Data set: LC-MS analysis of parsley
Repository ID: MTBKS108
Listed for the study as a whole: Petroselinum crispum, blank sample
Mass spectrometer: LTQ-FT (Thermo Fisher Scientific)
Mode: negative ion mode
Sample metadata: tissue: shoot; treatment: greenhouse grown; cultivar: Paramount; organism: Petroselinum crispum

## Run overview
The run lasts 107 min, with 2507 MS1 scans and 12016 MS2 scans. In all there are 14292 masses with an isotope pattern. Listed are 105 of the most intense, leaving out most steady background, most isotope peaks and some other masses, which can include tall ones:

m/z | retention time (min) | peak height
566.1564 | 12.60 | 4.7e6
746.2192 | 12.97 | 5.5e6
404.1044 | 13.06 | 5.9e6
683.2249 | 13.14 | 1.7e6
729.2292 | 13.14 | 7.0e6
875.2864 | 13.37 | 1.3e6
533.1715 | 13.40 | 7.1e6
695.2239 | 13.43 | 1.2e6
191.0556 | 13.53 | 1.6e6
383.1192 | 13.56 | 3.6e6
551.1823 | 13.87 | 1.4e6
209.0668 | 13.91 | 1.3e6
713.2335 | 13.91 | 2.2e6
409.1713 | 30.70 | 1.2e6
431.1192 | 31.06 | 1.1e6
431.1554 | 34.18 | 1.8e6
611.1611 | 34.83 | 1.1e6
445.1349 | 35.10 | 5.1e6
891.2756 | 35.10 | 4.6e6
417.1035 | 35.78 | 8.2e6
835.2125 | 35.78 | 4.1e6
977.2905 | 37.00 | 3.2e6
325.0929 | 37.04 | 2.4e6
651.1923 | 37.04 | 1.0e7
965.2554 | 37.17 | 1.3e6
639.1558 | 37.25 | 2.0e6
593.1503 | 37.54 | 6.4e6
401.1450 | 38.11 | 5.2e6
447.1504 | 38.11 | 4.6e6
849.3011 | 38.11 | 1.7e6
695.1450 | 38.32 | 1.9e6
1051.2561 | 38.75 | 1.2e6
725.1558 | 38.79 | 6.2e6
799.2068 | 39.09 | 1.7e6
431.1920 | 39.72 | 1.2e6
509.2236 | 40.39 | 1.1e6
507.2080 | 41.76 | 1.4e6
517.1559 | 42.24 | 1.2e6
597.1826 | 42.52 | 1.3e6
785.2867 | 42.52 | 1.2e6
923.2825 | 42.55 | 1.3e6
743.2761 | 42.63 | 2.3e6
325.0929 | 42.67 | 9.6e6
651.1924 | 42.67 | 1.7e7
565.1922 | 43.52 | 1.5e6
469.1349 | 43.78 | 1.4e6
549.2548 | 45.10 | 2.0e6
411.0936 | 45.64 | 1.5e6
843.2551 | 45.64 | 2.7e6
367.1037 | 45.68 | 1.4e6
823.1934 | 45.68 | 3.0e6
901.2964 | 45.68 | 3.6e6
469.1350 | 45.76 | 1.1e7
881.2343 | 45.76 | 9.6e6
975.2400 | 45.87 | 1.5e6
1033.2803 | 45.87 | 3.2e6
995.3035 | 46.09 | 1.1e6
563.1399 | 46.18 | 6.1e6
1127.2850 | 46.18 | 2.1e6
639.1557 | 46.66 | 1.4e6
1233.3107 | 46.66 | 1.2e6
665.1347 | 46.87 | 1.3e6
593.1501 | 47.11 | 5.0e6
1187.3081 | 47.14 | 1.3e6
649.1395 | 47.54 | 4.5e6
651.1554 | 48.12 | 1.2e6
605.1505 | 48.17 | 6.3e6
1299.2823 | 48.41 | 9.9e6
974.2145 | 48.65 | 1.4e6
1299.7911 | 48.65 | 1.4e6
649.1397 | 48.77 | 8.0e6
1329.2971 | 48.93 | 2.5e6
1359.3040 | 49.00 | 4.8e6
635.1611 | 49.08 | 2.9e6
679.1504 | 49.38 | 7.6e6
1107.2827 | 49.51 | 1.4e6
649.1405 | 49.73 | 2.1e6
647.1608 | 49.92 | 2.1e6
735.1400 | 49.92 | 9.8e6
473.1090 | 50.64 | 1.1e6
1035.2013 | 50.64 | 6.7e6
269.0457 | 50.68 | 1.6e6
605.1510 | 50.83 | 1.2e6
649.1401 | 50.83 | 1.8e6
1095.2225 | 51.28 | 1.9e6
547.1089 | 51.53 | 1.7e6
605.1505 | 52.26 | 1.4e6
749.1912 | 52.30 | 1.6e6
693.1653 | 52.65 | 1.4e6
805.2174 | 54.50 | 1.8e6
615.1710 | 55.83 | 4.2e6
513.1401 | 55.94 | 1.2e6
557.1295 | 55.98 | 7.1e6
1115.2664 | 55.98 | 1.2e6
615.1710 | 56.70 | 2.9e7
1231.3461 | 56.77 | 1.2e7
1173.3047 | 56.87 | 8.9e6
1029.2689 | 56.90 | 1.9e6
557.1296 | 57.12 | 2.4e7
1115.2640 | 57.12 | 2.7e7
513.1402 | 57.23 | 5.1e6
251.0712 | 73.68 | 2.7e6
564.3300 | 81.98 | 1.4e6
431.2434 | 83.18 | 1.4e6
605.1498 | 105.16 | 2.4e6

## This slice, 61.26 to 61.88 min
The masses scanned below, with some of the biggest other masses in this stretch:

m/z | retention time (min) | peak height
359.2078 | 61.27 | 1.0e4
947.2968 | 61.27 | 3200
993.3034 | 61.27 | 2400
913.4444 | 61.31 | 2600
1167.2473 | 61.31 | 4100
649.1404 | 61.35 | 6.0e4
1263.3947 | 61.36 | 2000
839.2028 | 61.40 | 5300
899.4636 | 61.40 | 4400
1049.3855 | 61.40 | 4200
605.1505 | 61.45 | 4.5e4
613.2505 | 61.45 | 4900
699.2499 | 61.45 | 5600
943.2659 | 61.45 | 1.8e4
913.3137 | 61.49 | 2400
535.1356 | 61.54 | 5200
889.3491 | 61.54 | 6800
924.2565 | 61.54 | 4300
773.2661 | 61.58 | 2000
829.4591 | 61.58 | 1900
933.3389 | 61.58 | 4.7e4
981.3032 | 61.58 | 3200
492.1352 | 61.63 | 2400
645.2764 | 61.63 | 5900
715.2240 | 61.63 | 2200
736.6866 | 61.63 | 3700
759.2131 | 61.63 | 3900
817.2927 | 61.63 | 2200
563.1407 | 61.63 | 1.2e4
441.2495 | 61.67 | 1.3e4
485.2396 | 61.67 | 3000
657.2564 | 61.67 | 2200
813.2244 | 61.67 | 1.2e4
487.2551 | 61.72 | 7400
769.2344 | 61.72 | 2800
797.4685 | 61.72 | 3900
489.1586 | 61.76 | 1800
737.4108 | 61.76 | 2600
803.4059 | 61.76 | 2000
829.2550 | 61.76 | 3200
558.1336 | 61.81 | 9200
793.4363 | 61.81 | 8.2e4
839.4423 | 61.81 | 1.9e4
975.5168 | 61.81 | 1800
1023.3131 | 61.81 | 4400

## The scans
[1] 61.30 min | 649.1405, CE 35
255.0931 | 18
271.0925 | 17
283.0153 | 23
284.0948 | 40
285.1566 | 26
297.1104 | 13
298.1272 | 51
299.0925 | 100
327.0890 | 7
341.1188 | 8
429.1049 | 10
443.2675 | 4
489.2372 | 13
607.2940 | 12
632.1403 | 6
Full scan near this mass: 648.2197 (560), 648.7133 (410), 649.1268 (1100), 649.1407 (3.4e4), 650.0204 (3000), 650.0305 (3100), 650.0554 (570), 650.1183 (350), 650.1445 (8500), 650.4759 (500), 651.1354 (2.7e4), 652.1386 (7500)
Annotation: Ranked ion formulas (unconfirmed): C33H30ClN2O8S-, score 0.09. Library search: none.

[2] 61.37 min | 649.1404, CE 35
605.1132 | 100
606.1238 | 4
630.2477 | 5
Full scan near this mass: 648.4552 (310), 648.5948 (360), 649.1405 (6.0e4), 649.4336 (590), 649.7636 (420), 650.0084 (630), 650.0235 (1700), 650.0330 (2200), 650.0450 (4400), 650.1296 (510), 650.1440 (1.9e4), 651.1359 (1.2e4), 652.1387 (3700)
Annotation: Ranked ion formulas (unconfirmed): C29H29O17-, score 0.71. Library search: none.

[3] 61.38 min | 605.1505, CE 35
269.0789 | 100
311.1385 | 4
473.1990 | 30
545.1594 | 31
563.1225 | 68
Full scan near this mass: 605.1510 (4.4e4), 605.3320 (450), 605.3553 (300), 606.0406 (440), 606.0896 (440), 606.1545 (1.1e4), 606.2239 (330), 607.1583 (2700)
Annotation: Composition C28H29O15-; not identified further. This scan alone may not settle the call. Some main peaks are unassigned, so the spectrum may be mixed.

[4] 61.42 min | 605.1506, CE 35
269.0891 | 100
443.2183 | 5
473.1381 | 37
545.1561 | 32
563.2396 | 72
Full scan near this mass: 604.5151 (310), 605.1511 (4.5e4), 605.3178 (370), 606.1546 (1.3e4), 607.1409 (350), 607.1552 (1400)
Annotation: Composition C28H29O15-; not identified further. This scan alone may not settle the call.

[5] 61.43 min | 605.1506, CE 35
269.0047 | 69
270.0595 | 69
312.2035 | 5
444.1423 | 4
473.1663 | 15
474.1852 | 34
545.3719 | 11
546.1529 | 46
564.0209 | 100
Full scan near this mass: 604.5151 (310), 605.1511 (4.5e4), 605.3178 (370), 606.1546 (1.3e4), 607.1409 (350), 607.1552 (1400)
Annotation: Composition C28H29O15-; not identified further. This scan alone may not settle the call. Some main peaks are unassigned, so the spectrum may be mixed.

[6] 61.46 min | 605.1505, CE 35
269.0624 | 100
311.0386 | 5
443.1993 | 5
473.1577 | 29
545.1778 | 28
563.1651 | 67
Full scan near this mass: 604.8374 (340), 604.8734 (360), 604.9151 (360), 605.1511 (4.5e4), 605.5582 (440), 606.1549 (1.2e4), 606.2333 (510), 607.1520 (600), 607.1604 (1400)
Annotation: Composition C28H29O15-; not identified further. This scan alone may not settle the call. Some main peaks are unassigned, so the spectrum may be mixed.

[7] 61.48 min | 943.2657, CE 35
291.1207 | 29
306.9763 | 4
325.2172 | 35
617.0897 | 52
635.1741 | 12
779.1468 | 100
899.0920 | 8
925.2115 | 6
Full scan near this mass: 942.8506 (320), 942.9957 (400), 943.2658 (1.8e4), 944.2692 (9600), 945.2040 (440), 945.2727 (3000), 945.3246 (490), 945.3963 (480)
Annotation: Ion formula probably C48H47O20-. This scan alone may not settle the call.

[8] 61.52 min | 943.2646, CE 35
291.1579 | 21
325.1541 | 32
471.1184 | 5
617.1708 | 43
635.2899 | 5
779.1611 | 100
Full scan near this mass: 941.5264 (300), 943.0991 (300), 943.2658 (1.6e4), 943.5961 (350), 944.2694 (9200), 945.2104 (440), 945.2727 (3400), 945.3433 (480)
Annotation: Ion formula probably C48H47O20-. This scan alone may not settle the call.

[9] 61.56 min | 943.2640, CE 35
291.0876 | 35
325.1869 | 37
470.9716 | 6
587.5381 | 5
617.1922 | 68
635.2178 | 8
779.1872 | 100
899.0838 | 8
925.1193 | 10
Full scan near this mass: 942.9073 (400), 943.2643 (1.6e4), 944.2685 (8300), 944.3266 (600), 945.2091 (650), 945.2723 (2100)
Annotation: Ion formula probably C48H47O20-. This scan alone may not settle the call.

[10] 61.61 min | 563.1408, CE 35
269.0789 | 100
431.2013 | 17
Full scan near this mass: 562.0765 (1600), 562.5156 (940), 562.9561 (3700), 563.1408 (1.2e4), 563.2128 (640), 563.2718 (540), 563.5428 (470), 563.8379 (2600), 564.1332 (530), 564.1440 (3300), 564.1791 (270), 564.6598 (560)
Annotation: Ion formula probably C26H27O14-. Another ion of the same compound would help confirm this. Some main peaks are unassigned, so the spectrum may be mixed.

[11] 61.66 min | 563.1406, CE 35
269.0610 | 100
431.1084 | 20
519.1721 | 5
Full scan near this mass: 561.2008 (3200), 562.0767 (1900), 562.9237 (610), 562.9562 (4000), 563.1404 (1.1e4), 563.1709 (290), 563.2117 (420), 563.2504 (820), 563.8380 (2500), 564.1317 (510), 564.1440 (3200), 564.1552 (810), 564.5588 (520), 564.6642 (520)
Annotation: Ion formula probably C26H27O14-. Another ion of the same compound would help confirm this.

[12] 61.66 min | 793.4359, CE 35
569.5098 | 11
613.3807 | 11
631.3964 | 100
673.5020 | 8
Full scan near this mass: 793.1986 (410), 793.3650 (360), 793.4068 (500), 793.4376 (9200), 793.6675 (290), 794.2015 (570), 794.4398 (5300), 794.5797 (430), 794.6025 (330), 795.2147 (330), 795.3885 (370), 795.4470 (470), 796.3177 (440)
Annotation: Composition C42H65O14-; not identified further. This scan alone may not settle the call.

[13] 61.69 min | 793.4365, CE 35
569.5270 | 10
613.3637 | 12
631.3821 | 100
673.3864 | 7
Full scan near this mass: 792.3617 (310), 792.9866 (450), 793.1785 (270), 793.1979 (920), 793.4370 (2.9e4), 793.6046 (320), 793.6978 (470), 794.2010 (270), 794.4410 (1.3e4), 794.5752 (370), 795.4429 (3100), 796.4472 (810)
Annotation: Losses from the precursor: C6H10O5 to 631.3821. Composition C42H65O14-; not identified further.

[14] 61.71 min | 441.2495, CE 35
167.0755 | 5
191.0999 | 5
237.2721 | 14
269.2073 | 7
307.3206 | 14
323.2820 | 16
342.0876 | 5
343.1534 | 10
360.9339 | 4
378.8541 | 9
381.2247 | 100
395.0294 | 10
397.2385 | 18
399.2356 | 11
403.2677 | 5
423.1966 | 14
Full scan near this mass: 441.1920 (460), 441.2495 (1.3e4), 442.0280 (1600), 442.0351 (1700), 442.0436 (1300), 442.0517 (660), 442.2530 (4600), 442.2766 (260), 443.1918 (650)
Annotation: Ion formula probably C23H37O8-.

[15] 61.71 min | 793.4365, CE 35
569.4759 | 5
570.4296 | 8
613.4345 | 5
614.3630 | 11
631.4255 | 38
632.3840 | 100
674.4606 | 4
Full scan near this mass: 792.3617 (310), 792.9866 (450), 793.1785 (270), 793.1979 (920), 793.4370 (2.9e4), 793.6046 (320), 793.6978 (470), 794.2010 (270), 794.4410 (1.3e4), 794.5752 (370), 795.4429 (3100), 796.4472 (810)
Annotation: Composition C42H65O14-; not identified further. This scan alone may not settle the call.

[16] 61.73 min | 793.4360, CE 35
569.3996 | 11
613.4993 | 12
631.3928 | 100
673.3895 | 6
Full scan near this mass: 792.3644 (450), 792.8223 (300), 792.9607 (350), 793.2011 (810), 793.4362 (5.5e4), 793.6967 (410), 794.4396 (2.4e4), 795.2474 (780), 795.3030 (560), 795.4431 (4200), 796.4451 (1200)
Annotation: Composition C42H65O14-; not identified further.

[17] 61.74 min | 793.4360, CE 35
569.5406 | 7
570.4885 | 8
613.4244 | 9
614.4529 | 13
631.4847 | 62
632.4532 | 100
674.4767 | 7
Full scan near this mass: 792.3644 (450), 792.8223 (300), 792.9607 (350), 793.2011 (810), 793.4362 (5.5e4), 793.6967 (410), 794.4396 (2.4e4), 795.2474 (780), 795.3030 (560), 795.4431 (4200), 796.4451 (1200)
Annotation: Composition C42H65O14-; not identified further. This scan alone may not settle the call. Some main peaks are unassigned, so the spectrum may be mixed.

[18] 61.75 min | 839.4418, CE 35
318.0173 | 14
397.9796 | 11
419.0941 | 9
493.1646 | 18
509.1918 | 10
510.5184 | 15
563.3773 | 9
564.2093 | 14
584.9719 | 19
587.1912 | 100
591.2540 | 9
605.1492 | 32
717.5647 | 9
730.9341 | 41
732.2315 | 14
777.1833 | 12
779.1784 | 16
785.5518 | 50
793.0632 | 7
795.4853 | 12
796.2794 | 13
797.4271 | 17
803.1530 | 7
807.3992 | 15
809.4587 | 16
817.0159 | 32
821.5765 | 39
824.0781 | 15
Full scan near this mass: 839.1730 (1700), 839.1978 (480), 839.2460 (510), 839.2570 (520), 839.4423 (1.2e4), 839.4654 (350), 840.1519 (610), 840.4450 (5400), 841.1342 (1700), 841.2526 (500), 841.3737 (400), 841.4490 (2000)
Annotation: Ion formula probably C43H67O16-. Some main peaks are unassigned, so the spectrum may be mixed.

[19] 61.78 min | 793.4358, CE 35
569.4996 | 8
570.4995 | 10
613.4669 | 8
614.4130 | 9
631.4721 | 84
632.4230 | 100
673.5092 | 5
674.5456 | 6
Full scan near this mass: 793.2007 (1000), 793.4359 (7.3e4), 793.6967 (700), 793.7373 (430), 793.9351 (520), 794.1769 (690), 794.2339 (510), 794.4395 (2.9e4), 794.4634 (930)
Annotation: Composition C42H65O14-; not identified further. This scan alone may not settle the call. Some main peaks are unassigned, so the spectrum may be mixed.

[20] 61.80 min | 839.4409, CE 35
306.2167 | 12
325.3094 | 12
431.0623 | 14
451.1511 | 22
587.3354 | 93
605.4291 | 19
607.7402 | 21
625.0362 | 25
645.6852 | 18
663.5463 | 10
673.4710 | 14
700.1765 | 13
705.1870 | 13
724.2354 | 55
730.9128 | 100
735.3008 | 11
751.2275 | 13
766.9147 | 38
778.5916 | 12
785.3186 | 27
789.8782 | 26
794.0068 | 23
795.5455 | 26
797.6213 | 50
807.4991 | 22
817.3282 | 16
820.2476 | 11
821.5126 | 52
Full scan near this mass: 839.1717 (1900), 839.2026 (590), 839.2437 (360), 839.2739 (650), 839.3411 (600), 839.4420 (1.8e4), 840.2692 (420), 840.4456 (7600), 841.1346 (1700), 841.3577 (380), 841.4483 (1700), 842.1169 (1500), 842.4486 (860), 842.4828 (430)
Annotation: Ion formula probably C43H67O16-. This scan alone may not settle the call. Some main peaks are unassigned, so the spectrum may be mixed.

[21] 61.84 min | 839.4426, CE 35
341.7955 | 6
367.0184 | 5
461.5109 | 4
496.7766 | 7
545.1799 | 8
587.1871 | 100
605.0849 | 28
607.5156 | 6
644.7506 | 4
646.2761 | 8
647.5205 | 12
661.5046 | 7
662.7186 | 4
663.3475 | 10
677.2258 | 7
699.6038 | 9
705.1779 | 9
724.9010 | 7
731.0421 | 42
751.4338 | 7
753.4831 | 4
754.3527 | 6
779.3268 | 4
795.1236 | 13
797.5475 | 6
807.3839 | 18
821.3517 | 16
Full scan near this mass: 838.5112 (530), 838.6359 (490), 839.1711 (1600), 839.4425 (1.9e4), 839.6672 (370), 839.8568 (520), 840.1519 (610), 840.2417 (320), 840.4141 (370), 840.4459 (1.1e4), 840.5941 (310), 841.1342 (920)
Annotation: Ion formula probably C43H67O16-. This scan alone may not settle the call. Some main peaks are unassigned, so the spectrum may be mixed.

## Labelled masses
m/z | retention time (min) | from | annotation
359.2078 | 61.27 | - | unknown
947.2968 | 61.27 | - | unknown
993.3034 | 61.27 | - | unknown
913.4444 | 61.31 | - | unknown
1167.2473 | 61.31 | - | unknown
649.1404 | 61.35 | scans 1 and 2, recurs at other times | unknown (perhaps background, or a peak's tail)
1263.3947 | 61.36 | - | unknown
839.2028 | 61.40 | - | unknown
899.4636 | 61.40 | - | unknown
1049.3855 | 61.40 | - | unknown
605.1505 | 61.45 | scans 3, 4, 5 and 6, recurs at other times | probably C28H29O15- (the spectrum may be mixed) (perhaps background, or a peak's tail)
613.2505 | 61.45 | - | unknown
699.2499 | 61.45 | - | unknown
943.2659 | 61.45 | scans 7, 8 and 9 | tentatively C48H47O20-
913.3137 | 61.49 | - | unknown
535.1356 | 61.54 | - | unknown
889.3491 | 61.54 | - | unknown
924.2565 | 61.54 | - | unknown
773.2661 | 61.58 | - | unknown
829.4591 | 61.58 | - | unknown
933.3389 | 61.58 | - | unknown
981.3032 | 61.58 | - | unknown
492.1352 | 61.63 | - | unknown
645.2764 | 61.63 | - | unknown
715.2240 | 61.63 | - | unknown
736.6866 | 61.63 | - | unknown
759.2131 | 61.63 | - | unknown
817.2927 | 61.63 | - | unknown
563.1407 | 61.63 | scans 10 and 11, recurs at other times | tentatively C26H27O14- (the spectrum may be mixed) (perhaps background, or a peak's tail)
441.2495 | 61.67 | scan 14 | tentatively C23H37O8-
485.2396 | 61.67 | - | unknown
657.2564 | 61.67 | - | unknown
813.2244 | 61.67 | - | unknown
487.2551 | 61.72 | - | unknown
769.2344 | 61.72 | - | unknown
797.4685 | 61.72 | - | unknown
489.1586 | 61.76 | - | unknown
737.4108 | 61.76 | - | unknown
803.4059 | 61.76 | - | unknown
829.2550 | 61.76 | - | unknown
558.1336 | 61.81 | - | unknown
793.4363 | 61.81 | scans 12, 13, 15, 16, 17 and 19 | probably C42H65O14-
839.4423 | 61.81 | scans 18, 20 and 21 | tentatively C43H67O16- (the spectrum may be mixed)
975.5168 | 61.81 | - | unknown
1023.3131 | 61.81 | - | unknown